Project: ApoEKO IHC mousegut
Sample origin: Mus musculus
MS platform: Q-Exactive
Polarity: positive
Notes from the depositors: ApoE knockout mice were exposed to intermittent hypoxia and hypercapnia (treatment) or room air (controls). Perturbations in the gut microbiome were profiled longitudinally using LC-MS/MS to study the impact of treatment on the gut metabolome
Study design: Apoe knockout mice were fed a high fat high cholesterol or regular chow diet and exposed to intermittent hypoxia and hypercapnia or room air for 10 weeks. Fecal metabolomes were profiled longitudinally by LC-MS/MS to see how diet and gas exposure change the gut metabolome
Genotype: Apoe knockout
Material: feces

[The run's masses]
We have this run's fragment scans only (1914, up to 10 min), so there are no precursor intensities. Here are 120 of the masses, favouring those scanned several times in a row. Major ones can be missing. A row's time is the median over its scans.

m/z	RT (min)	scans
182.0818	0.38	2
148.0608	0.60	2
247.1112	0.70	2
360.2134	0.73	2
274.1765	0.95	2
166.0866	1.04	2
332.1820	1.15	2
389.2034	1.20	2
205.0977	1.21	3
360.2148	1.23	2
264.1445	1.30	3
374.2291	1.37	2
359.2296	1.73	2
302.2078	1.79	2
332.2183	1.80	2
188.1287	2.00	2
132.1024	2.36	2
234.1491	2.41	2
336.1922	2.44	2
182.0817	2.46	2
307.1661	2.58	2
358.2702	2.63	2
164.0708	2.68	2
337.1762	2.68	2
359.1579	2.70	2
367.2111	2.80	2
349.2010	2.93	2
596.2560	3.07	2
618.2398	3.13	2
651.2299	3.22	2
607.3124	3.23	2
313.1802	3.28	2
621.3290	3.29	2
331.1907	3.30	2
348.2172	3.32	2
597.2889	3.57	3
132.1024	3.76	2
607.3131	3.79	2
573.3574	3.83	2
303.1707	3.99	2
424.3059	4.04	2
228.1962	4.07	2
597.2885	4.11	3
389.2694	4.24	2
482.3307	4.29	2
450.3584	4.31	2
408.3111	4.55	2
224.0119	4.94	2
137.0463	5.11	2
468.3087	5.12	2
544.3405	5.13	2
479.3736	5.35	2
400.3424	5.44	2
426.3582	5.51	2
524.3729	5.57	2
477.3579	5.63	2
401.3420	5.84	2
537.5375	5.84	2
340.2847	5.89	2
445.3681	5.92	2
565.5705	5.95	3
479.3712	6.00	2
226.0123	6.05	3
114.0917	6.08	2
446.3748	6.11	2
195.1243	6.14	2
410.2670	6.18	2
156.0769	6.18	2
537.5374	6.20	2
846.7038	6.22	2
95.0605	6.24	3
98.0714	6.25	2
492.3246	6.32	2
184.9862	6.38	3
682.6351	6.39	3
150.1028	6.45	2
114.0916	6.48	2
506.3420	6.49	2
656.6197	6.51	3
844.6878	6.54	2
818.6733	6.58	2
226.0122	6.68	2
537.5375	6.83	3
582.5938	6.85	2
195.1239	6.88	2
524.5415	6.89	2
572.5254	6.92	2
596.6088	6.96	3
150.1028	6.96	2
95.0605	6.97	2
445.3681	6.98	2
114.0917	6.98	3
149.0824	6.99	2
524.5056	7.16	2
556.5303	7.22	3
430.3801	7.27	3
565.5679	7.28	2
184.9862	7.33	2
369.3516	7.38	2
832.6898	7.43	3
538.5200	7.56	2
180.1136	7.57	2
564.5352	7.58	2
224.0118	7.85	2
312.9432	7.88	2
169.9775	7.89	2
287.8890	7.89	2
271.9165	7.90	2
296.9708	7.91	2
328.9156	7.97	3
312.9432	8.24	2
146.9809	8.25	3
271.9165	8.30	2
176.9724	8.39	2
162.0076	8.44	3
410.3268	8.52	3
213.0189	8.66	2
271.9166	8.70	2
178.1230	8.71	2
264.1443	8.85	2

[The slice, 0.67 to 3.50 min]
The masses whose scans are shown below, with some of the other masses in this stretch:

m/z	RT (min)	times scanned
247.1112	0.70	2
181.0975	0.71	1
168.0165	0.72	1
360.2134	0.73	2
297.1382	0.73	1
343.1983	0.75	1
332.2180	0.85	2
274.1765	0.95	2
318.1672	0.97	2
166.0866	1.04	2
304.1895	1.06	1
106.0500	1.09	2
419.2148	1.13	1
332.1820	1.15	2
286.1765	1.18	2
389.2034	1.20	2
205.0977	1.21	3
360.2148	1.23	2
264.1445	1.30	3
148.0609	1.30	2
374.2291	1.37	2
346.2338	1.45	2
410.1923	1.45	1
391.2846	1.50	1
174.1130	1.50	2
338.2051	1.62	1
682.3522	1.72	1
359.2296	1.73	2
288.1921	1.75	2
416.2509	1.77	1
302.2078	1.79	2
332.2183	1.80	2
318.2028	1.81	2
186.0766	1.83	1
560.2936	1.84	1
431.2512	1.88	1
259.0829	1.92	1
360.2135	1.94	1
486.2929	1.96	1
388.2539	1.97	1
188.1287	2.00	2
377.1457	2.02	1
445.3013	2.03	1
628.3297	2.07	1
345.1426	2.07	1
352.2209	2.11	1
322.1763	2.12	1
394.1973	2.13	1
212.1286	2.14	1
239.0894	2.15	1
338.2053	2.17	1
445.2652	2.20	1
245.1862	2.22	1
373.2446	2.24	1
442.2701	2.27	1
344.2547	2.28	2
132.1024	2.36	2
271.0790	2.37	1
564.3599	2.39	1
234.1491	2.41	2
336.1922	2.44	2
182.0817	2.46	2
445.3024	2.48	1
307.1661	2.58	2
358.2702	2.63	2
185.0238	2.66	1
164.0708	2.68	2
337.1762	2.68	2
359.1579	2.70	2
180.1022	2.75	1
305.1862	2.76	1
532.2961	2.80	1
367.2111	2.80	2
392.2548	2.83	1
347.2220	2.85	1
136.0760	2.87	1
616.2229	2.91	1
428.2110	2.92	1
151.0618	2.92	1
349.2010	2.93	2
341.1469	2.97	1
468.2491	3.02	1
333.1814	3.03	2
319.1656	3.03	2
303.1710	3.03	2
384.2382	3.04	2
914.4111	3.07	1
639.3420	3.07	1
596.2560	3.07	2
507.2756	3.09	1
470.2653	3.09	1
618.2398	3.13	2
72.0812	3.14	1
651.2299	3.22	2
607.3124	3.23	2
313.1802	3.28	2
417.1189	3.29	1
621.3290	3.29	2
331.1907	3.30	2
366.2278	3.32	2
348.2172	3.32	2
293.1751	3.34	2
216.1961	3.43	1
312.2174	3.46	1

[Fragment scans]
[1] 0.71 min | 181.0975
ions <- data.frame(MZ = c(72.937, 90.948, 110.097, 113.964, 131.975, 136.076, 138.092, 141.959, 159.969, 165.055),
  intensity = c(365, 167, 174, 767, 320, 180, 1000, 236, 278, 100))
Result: Ion formula C9H13N2O2+; adduct and structure open. Some main peaks are unassigned, so the spectrum may be mixed.

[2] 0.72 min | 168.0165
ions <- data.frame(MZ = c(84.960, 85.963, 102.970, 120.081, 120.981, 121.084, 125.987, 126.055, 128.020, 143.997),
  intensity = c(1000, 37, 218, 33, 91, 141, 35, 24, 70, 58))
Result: Reads as inorganic or metal-containing ion.

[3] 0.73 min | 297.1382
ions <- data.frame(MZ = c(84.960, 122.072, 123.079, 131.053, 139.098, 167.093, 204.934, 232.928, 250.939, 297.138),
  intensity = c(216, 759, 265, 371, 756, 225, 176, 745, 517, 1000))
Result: Fragments with one fitting formula: 167.093 C7H11N4O+, 139.098 C6H11N4+, 122.072 C6H8N3+. No confident formula. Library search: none.

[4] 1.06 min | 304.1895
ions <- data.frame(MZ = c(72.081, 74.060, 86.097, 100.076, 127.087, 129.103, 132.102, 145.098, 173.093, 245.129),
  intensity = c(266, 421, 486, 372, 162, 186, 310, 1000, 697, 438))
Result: Fragments with one fitting formula: 132.102 C6H14NO2+, 129.103 C6H13N2O+, 127.087 C6H11N2O+, 100.076 C5H10NO+, 86.097 C5H12N+, 74.060 C3H8NO+, 72.081 C4H10N+. Often a marker: 86.097 (leucine or isoleucine immonium); isomers are possible. No confident formula. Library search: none.

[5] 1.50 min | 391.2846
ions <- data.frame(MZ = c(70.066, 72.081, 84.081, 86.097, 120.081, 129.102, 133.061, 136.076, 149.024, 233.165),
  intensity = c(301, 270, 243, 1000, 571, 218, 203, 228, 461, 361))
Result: Fragments with one fitting formula: 136.076 C8H10NO+, 129.102 C6H13N2O+, 120.081 C8H10N+, 86.097 C5H12N+, 84.081 C5H10N+, 72.081 C4H10N+, 70.066 C4H8N+. Often a marker: 136.076 (tyrosine immonium), 120.081 (phenylalanine immonium), 86.097 (leucine or isoleucine immonium); isomers are possible. No confident formula. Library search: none.

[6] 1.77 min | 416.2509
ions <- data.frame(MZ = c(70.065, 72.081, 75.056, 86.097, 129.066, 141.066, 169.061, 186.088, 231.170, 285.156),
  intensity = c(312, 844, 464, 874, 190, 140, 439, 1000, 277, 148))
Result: Ion C18H34N5O6+, likely [M+H]+ of C18H33N5O6; structure open.
Annotated peaks: 285.156: C12H21N4O4+; 231.170: C11H23N2O3+; 186.088: C7H12N3O3+; 169.061: C7H9N2O3+; 141.066: C6H9N2O2+; 129.066: C5H9N2O2+; 86.097: C5H12N+; 75.056: C2H7N2O+; 72.081: C4H10N+; 70.065: C4H8N+

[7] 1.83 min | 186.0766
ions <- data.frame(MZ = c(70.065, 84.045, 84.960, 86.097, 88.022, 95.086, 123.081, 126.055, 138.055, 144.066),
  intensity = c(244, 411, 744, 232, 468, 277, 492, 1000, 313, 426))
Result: Ion formula C8H12NO4+; adduct and structure open. Another ion of the same compound would help confirm this.
Annotated peaks: 144.066: C6H10NO3+ (loss of C2H2O); 138.055: C7H8NO2+ (loss of CH4O2); 126.055: C6H8NO2+ (loss of C2H4O2); 95.086: C7H11+ (loss of CHNO4); 86.097: C5H12N+ (loss of C3O4); 84.045: C4H6NO+; 70.065: C4H8N+

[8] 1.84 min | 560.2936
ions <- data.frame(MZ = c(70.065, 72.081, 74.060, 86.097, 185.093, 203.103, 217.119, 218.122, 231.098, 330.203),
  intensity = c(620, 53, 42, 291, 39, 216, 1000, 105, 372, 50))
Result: Ion C24H42N5O10+, likely [M+H]+ of C24H41N5O10; structure open. Class: Polypeptides.
Possible structures for C24H41N5O10 [M+H]+ (probability): CCC(C)C(NC(=O)C(CCC(=O)O)NC(=O)C(N)C(C)O)C(=O)N1CCCC1C(=O)NC(C(=O)O)C(C)O (in silico) (20%); none of these (80%)
Annotated peaks: 330.203: C15H28N3O5+; 231.098: C9H15N2O5+; 217.119: C9H17N2O4+; 203.103: C8H15N2O4+; 86.097: C5H12N+; 74.060: C3H8NO+; 72.081: C4H10N+; 70.065: C4H8N+

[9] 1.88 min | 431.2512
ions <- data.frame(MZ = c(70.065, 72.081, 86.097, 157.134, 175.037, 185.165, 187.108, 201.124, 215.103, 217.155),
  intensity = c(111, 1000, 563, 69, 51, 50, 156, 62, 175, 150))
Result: Ion C19H35N4O7+, likely [M+H]+ of C19H34N4O7; structure open.
Annotated peaks: 217.155: C10H21N2O3+; 215.103: C9H15N2O4+; 201.124: C9H17N2O3+; 187.108: C8H15N2O3+; 185.165: C10H21N2O+; 157.134: C8H17N2O+; 86.097: C5H12N+; 72.081: C4H10N+; 70.065: C4H8N+

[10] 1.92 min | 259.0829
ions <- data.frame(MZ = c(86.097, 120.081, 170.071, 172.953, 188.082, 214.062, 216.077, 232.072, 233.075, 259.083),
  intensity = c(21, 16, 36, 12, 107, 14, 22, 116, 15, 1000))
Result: Ion C12H11N4O3+, likely [M+H]+ of C12H10N4O3; structure open. Class: Pteridines and derivatives.
Possible structures for C12H10N4O3 [M+H]+ (probability): 11-hydroxylumichrome, Cc1cc2nc3[nH]c(=O)[nH]c(=O)c3nc2cc1CO (17%); 8-methoxy-7-methyl-1H-benzo[g]pteridine-2,4-dione, COc1cc2nc3[nH]c(=O)[nH]c(=O)c3nc2cc1C (4%); 8-(hydroxymethyl)-7-methyl-1H-benzo[g]pteridine-2,4-dione, Cc1cc2nc3c(=O)[nH]c(=O)nc-3[nH]c2cc1CO (in silico) (3%); none of these (76%)
Annotated peaks: 259.083: C12H11N4O3+ precursor; 232.072: C11H10N3O3+ (loss of HCN); 216.077: C11H10N3O2+ (loss of HNCO); 214.062: C11H8N3O2+ (loss of CH3NO); 188.082: C10H10N3O+ (loss of C2HNO2); 170.071: C10H8N3+ (loss of C2H3NO3)

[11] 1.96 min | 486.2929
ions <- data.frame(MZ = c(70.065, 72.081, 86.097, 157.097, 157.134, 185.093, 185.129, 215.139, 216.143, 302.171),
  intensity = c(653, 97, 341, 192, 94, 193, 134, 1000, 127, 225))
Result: Ion C22H40N5O7+, likely [M+H]+ of C22H39N5O7; structure open. Class: Polypeptides.
Possible structures for C22H39N5O7 [M+H]+ (probability): CC(C)CC(NC(=O)C(C)N)C(=O)NC(CO)C(=O)N1CCCC1C(=O)NC(C(=O)O)C(C)C (in silico) (6%); CC(C)CC(N)C(=O)NC(C)C(=O)NC(CO)C(=O)N1CCCC1C(=O)NC(C(=O)O)C(C)C (in silico) (6%); none of these (88%)
Annotated peaks: 302.171: C13H24N3O5+; 215.139: C10H19N2O3+; 185.129: C9H17N2O2+; 185.093: C8H13N2O3+; 157.134: C8H17N2O+; 157.097: C7H13N2O2+; 86.097: C5H12N+; 72.081: C4H10N+; 70.065: C4H8N+

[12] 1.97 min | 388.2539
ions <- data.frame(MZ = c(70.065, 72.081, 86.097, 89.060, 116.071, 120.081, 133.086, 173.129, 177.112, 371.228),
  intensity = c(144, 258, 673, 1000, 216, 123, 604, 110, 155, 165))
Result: Ion formula C16H38NO9+; adduct and structure open. Class: Organooxygen compounds.
Annotated peaks: 371.228: C16H35O9+ (loss of NH3); 177.112: C8H17O4+; 133.086: C6H13O3+; 89.060: C4H9O2+

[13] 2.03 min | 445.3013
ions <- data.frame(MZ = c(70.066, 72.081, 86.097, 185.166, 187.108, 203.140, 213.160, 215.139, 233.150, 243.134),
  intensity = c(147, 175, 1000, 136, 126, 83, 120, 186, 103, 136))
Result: Ion C21H41N4O6+, likely [M+H]+ of C21H40N4O6; structure open.
Annotated peaks: 243.134: C11H19N2O4+; 233.150: C10H21N2O4+; 215.139: C10H19N2O3+; 213.160: C11H21N2O2+; 203.140: C9H19N2O3+; 187.108: C8H15N2O3+; 185.166: C10H21N2O+; 86.097: C5H12N+; 72.081: C4H10N+; 70.066: C4H8N+

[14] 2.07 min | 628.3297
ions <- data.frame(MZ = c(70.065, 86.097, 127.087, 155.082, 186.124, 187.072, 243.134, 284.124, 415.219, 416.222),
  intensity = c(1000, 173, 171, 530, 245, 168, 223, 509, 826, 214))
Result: Ion C27H46N7O10+, likely [M+H]+ of C27H45N7O10; structure open. Class: Carboxylic acids and derivatives.
Annotated peaks: 415.219: C18H31N4O7+; 284.124: C12H18N3O5+; 243.134: C11H19N2O4+; 187.072: C7H11N2O4+; 186.124: C8H16N3O2+; 155.082: C7H11N2O2+; 127.087: C6H11N2O+; 86.097: C5H12N+; 70.065: C4H8N+

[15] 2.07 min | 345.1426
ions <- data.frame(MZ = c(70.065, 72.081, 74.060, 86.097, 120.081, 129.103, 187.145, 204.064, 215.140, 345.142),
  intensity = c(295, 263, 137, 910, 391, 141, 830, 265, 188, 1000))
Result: Tentative composition C16H22N2NaO5+. Another ion of the same compound would help confirm this.
Annotated peaks: 345.142: C16H22N2NaO5+ precursor; 215.140: C10H19N2O3+; 204.064: C9H11NNaO3+; 187.145: C9H19N2O2+; 129.103: C6H13N2O+; 120.081: C8H10N+; 86.097: C5H12N+; 74.060: C3H8NO+; 72.081: C4H10N+; 70.065: C4H8N+

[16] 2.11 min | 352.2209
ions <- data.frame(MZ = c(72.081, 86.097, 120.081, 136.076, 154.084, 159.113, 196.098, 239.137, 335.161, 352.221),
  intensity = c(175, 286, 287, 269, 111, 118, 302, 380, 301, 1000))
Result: Ion C16H31N3NaO4+, likely [M+Na]+ of C16H31N3O4; structure open.
Annotated peaks: 352.221: C16H31N3NaO4+ precursor; 239.137: C10H20N2NaO3+; 196.098: C10H14NO3+; 159.113: C7H15N2O2+; 154.084: C6H13NNaO2+; 136.076: C8H10NO+; 120.081: C8H10N+; 86.097: C5H12N+; 72.081: C4H10N+

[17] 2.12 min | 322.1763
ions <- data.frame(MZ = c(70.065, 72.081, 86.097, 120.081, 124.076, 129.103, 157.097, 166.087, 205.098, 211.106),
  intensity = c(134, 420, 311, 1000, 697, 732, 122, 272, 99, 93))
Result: Ion C16H24N3O4+, likely [M+H]+ of C16H23N3O4; structure open.
Annotated peaks: 205.098: C11H13N2O2+; 166.087: C9H12NO2+; 157.097: C7H13N2O2+; 129.103: C6H13N2O+; 124.076: C7H10NO+; 120.081: C8H10N+; 86.097: C5H12N+; 72.081: C4H10N+; 70.065: C4H8N+

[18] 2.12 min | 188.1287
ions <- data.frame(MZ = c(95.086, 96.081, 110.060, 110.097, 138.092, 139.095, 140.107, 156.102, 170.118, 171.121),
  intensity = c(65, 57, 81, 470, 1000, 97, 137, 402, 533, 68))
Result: Ion C9H18NO3+, likely [M+H]+ of C9H17NO3; structure open.
Annotated peaks: 170.118: C9H16NO2+ (loss of H2O); 156.102: C8H14NO2+ (loss of CH4O); 140.107: C8H14NO+ (loss of CH4O2); 138.092: C8H12NO+; 110.097: C7H12N+ (loss of C2H6O3); 110.060: C6H8NO+; 96.081: C6H10N+ (loss of C3H8O3); 95.086: C7H11+ (loss of C2H7NO3)

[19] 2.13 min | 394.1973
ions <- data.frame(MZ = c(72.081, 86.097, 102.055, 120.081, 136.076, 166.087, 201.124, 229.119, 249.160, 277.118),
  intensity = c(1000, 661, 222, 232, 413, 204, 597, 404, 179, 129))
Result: C19H27N3O6, [M+H]+: Glu-Val-Phe or an isomer (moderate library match). CC(C)C(NC(=O)C(N)CCC(=O)O)C(=O)NC(Cc1ccccc1)C(=O)O. Class: Organic Polymers > Polypeptides.
Annotated peaks: 229.119: C10H17N2O4+; 201.124: C9H17N2O3+; 166.087: C9H12NO2+; 136.076: C8H10NO+; 120.081: C8H10N+; 102.055: C4H8NO2+; 86.097: C5H12N+; 72.081: C4H10N+

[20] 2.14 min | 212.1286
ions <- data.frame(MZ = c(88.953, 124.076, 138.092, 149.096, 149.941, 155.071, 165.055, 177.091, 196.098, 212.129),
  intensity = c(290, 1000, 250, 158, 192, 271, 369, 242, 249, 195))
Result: Ion formula C11H18NO3+; adduct and structure open.
Annotated peaks: 212.129: C11H18NO3+ precursor; 196.098: C10H14NO3+ (loss of CH4); 177.091: C11H13O2+ (loss of H2O + NH3); 155.071: C8H11O3+ (loss of C3H7N); 149.096: C10H13O+ (loss of CH5NO2); 138.092: C8H12NO+ (loss of C3H6O2); 124.076: C7H10NO+ (loss of C4H8O2)

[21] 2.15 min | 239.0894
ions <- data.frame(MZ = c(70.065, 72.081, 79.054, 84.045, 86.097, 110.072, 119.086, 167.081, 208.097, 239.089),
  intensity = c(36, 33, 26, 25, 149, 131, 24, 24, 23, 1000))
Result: Fragments with one fitting formula: 110.072 C5H8N3+, 86.097 C5H12N+, 84.045 C4H6NO+, 79.054 C6H7+, 72.081 C4H10N+, 70.065 C4H8N+. Often a marker: 110.072 (histidine immonium), 86.097 (leucine or isoleucine immonium), 84.045 (glutamate or glutamine fragment); isomers are possible. No confident formula. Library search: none.

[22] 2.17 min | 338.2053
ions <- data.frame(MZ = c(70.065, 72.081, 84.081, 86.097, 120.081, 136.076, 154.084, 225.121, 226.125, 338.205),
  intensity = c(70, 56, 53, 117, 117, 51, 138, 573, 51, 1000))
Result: Ion C15H29N3NaO4+, likely [M+Na]+ of C15H29N3O4; structure open.
Annotated peaks: 338.205: C15H29N3NaO4+ precursor; 225.121: C9H18N2NaO3+; 154.084: C6H13NNaO2+; 136.076: C8H10NO+; 120.081: C8H10N+; 86.097: C5H12N+; 84.081: C5H10N+; 72.081: C4H10N+; 70.065: C4H8N+

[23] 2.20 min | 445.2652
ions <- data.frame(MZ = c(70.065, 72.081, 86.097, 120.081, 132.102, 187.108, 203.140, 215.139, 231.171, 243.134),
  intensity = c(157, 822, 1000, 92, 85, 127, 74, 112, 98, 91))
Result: Ion C20H37N4O7+, likely [M+H]+ of C20H36N4O7; structure open.
Annotated peaks: 243.134: C11H19N2O4+; 231.171: C11H23N2O3+; 215.139: C10H19N2O3+; 203.140: C9H19N2O3+; 187.108: C8H15N2O3+; 132.102: C6H14NO2+; 120.081: C8H10N+; 86.097: C5H12N+; 72.081: C4H10N+; 70.065: C4H8N+

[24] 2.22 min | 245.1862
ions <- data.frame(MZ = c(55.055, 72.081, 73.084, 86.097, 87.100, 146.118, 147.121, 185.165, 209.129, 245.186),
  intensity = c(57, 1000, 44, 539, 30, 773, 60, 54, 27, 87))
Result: Ion C12H25N2O3+, likely [M+H]+ of C12H24N2O3; structure open. Class: Carboxylic acids and derivatives.
Annotated peaks: 245.186: C12H25N2O3+ precursor; 185.165: C10H21N2O+ (loss of C2H4O2); 146.118: C7H16NO2+ (loss of C5H9NO); 86.097: C5H12N+; 72.081: C4H10N+; 55.055: C4H7+

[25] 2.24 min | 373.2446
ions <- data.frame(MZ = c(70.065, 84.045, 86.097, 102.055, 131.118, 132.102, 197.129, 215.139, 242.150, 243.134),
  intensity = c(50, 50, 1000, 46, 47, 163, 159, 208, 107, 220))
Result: Ion C17H33N4O5+, likely [M+H]+ of C17H32N4O5; structure open. Class: Polypeptides.
Annotated peaks: 243.134: C11H19N2O4+; 242.150: C11H20N3O3+; 215.139: C10H19N2O3+; 197.129: C10H17N2O2+; 132.102: C6H14NO2+; 131.118: C6H15N2O+; 102.055: C4H8NO2+; 86.097: C5H12N+; 84.045: C4H6NO+; 70.065: C4H8N+

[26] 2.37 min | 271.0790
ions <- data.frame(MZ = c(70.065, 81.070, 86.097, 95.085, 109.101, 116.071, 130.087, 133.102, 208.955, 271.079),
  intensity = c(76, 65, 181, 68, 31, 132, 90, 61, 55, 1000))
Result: Fragments with one fitting formula: 133.102 C10H13+, 116.071 C5H10NO2+, 81.070 C6H9+, 70.065 C4H8N+. Often a marker: 70.065 (proline immonium); isomers are possible. No confident formula. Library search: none.

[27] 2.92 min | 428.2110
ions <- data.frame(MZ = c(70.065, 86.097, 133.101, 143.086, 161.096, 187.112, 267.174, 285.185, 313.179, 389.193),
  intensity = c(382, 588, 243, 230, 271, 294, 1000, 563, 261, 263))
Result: Fragments with one fitting formula: 143.086 C11H11+, 133.101 C10H13+, 86.097 C5H12N+, 70.065 C4H8N+. Often a marker: 86.097 (leucine or isoleucine immonium), 70.065 (proline immonium); isomers are possible. Formula candidates: C21H34NO6S+ 0.34. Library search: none.

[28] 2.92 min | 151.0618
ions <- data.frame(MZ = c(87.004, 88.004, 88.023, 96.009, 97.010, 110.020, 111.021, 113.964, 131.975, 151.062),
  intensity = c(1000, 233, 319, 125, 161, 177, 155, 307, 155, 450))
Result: Tentative composition C5H12NO2S+. The selected precursor is its M+1 isotope peak.

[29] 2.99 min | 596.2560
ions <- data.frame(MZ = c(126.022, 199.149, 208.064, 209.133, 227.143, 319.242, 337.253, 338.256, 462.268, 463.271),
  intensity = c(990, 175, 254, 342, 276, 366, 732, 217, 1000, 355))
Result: Ion formula C26H46NO10S2+; adduct and structure open. Class: Steroids and steroid derivatives.
Annotated peaks: 337.253: C24H33O+; 319.242: C24H31+; 227.143: C16H19O+; 209.133: C16H17+; 208.064: C7H14NO4S+; 199.149: C15H19+; 126.022: C2H8NO3S+

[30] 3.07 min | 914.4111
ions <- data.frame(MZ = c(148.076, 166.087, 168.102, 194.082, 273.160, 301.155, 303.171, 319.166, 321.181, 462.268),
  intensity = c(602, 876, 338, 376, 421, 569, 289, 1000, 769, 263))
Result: No confident formula. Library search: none.

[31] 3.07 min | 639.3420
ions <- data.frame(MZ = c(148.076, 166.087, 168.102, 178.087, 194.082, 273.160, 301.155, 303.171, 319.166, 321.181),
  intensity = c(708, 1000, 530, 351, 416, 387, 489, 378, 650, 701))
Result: Formula candidates: C31H51N4O8S+ 0.14. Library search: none.

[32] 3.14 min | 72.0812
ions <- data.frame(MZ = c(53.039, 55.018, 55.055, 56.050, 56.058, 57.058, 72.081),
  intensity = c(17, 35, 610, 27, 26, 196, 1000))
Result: Tentative composition C4H10N+.
Annotated peaks: 72.081: C4H10N+ precursor; 56.050: C3H6N+ (loss of CH4); 55.055: C4H7+ (loss of NH3)

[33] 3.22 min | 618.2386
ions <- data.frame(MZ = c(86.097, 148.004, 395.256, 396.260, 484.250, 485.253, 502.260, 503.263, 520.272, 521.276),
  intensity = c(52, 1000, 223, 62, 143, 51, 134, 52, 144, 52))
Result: Tentatively 3-Sulfocholyltaurine, CC(CCC(=O)NCCS(=O)(=O)O)C1CCC2C3C(O)CC4CC(OS(=O)(=O)O)CCC4(C)C3CC(O)C12C or a related isomer (C26H45NO10S2, [M+Na]+). Class: Steroids and steroid derivatives.
Possible structures for C26H45NO10S2 [M+Na]+ (probability): 3-Sulfocholyltaurine, CC(CCC(=O)NCCS(=O)(=O)O)C1CCC2C3C(O)CC4CC(OS(=O)(=O)O)CCC4(C)C3CC(O)C12C (14%); CC(CCC(=O)NCCS(=O)(=O)O)C1CCC2C3C(OS(=O)(=O)O)CC4CC(O)CCC4(C)C3CC(O)C12C (9%); CC(CCC(=O)NCCS(=O)(=O)O)C1CCC2C3C(OS(=O)(=O)O)C(O)C4CC(O)CCC4(C)C3CCC12C (7%); none of these (70%)
Annotated peaks: 520.272: C26H43NNaO6S+ (loss of H2O4S); 484.250: C25H40O7S+•; 148.004: C2H7NNaO3S+; 86.097: C5H12N+

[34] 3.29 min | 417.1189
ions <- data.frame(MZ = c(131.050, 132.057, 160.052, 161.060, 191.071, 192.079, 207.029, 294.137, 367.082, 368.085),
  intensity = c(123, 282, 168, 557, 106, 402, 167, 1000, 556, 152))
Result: Ion formula C21H21O9+; adduct and structure open. Class: Coumarinolignans.
Annotated peaks: 367.082: C20H15O7+; 207.029: C10H7O5+; 192.079: C11H12O3+•; 191.071: C11H11O3+; 161.060: C10H9O2+; 160.052: C10H8O2+•; 132.057: C9H8O+•; 131.050: C9H7O+

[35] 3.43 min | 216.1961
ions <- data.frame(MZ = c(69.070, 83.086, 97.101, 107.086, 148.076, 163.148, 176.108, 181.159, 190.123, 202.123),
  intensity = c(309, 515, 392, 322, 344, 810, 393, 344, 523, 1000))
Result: Ion formula C12H26NO2+; adduct and structure open.
Annotated peaks: 181.159: C12H21O+ (loss of H2O + NH3); 163.148: C12H19+ (loss of 2 H2O + NH3); 107.086: C8H11+; 97.101: C7H13+; 83.086: C6H11+; 69.070: C5H9+

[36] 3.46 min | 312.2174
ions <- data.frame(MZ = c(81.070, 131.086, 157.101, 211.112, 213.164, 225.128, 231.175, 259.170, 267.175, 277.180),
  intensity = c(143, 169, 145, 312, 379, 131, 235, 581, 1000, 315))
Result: Ion C17H30NO4+, likely [M+NH4]+ of C17H26O4; structure open.
Annotated peaks: 277.180: C17H25O3+ (loss of H2O + NH3); 259.170: C17H23O2+ (loss of 2 H2O + NH3); 231.175: C16H23O+; 213.164: C16H21+; 157.101: C12H13+; 131.086: C10H11+; 81.070: C6H9+

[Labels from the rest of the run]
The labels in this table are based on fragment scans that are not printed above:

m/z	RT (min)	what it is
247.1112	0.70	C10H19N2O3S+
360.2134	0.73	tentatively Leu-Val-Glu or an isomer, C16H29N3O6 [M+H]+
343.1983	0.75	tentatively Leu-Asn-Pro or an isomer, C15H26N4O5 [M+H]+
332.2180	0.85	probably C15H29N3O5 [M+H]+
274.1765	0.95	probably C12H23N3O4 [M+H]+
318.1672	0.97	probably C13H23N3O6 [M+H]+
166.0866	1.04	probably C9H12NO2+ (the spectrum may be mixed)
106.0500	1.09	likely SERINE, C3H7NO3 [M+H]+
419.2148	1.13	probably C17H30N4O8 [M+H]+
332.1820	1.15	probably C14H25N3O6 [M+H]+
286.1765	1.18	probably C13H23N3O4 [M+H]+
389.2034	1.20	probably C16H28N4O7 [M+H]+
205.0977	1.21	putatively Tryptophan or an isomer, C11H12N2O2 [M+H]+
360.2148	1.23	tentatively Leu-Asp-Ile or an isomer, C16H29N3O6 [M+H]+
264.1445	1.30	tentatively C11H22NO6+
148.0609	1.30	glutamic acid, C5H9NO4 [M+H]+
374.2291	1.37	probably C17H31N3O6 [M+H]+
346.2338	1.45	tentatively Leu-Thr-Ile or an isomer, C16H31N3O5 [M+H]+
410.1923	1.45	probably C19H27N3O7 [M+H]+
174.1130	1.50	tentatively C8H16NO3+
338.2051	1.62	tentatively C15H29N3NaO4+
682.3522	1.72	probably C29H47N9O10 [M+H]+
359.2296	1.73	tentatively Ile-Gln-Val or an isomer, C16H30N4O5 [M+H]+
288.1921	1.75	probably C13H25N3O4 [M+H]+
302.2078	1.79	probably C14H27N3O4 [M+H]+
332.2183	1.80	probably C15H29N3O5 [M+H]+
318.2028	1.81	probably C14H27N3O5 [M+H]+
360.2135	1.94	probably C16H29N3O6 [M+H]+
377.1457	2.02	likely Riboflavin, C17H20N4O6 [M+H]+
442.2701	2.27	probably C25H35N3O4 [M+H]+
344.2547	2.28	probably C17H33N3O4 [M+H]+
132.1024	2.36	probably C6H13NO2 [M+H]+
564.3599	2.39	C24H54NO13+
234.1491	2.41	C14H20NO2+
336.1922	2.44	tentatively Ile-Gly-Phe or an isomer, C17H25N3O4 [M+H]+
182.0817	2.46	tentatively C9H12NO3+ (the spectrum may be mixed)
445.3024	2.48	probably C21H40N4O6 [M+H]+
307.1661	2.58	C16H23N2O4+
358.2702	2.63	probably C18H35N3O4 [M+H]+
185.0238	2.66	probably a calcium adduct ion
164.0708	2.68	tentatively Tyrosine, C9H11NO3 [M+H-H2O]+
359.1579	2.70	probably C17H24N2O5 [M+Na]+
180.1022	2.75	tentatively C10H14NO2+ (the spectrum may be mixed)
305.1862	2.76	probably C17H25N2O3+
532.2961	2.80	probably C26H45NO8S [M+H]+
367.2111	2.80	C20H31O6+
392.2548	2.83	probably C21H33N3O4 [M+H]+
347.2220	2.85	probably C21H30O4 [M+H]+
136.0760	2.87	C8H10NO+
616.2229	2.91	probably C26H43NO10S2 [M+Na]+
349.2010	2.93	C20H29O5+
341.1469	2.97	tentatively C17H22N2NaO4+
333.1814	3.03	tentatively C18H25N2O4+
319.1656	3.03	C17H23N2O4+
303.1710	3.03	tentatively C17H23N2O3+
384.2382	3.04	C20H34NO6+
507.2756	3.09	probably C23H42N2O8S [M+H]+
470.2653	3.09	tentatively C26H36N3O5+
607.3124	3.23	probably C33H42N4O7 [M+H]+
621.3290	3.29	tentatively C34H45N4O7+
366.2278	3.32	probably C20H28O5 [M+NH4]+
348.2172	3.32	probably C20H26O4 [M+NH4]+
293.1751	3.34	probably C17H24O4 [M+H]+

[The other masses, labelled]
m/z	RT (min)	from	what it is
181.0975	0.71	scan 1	probably C9H13N2O2+ (the spectrum may be mixed)
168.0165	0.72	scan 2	probably an inorganic or metal-containing ion
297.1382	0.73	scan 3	unassigned
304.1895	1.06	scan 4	unassigned
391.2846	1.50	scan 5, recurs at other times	unassigned (perhaps background, or a peak's tail)
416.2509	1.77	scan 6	probably C18H33N5O6 [M+H]+
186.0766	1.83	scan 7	probably C8H12NO4+
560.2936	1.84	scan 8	probably C24H41N5O10 [M+H]+
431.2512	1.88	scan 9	probably C19H34N4O7 [M+H]+
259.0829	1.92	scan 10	probably C12H10N4O3 [M+H]+
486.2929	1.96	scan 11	probably C22H39N5O7 [M+H]+
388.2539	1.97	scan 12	C16H38NO9+
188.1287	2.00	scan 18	probably C9H17NO3 [M+H]+
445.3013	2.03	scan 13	probably C21H40N4O6 [M+H]+
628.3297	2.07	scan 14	probably C27H45N7O10 [M+H]+
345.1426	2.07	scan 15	tentatively C16H22N2NaO5+
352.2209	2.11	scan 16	probably C16H31N3O4 [M+Na]+
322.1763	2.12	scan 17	probably C16H23N3O4 [M+H]+
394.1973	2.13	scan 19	tentatively Glu-Val-Phe or an isomer, C19H27N3O6 [M+H]+
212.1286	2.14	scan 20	C11H18NO3+
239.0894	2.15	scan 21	unassigned
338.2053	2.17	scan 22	probably C15H29N3O4 [M+Na]+
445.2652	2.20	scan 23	probably C20H36N4O7 [M+H]+
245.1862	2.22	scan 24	probably C12H24N2O3 [M+H]+
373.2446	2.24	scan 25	probably C17H32N4O5 [M+H]+
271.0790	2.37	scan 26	unassigned
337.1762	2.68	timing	probably [M+H]+ of the molecule that gives 359.1579 (C17H24N2O5)
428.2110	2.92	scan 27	unassigned
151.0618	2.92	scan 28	perhaps an isotope peak of C5H12NO2S+
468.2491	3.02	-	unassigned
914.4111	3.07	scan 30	unassigned
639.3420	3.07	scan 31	unassigned
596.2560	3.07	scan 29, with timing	probably [M+H]+ of the molecule that gives 618.2398 (tentatively 3-Sulfocholyltaurine or an isomer)
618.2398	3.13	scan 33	tentatively 3-Sulfocholyltaurine or an isomer, C26H45NO10S2 [M+Na]+
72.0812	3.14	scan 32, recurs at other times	tentatively C4H10N+ (perhaps background, or a peak's tail)
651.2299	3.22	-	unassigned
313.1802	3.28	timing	probably [M+H-2H2O]+ of the molecule that gives 366.2278 (C20H28O5)
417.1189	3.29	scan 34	C21H21O9+
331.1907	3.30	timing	probably [M+H-H2O]+ of the molecule that gives 366.2278 (C20H28O5)
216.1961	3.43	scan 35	C12H26NO2+
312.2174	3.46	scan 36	probably C17H26O4 [M+NH4]+

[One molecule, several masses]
- At 2.70 min, 2 masses probably come from one molecule, C17H24N2O5: 359.1579 [M+Na]+ and 337.1762 [M+H]+.
- At 3.13 min, 2 masses probably come from one molecule, tentatively 3-Sulfocholyltaurine or an isomer (C26H45NO10S2): 618.2398 [M+Na]+ and 596.2560 [M+H]+.
- At 3.32 min, 3 masses probably come from one molecule, C20H28O5: 366.2278 [M+NH4]+, 331.1907 [M+H-H2O]+ and 313.1802 [M+H-2H2O]+.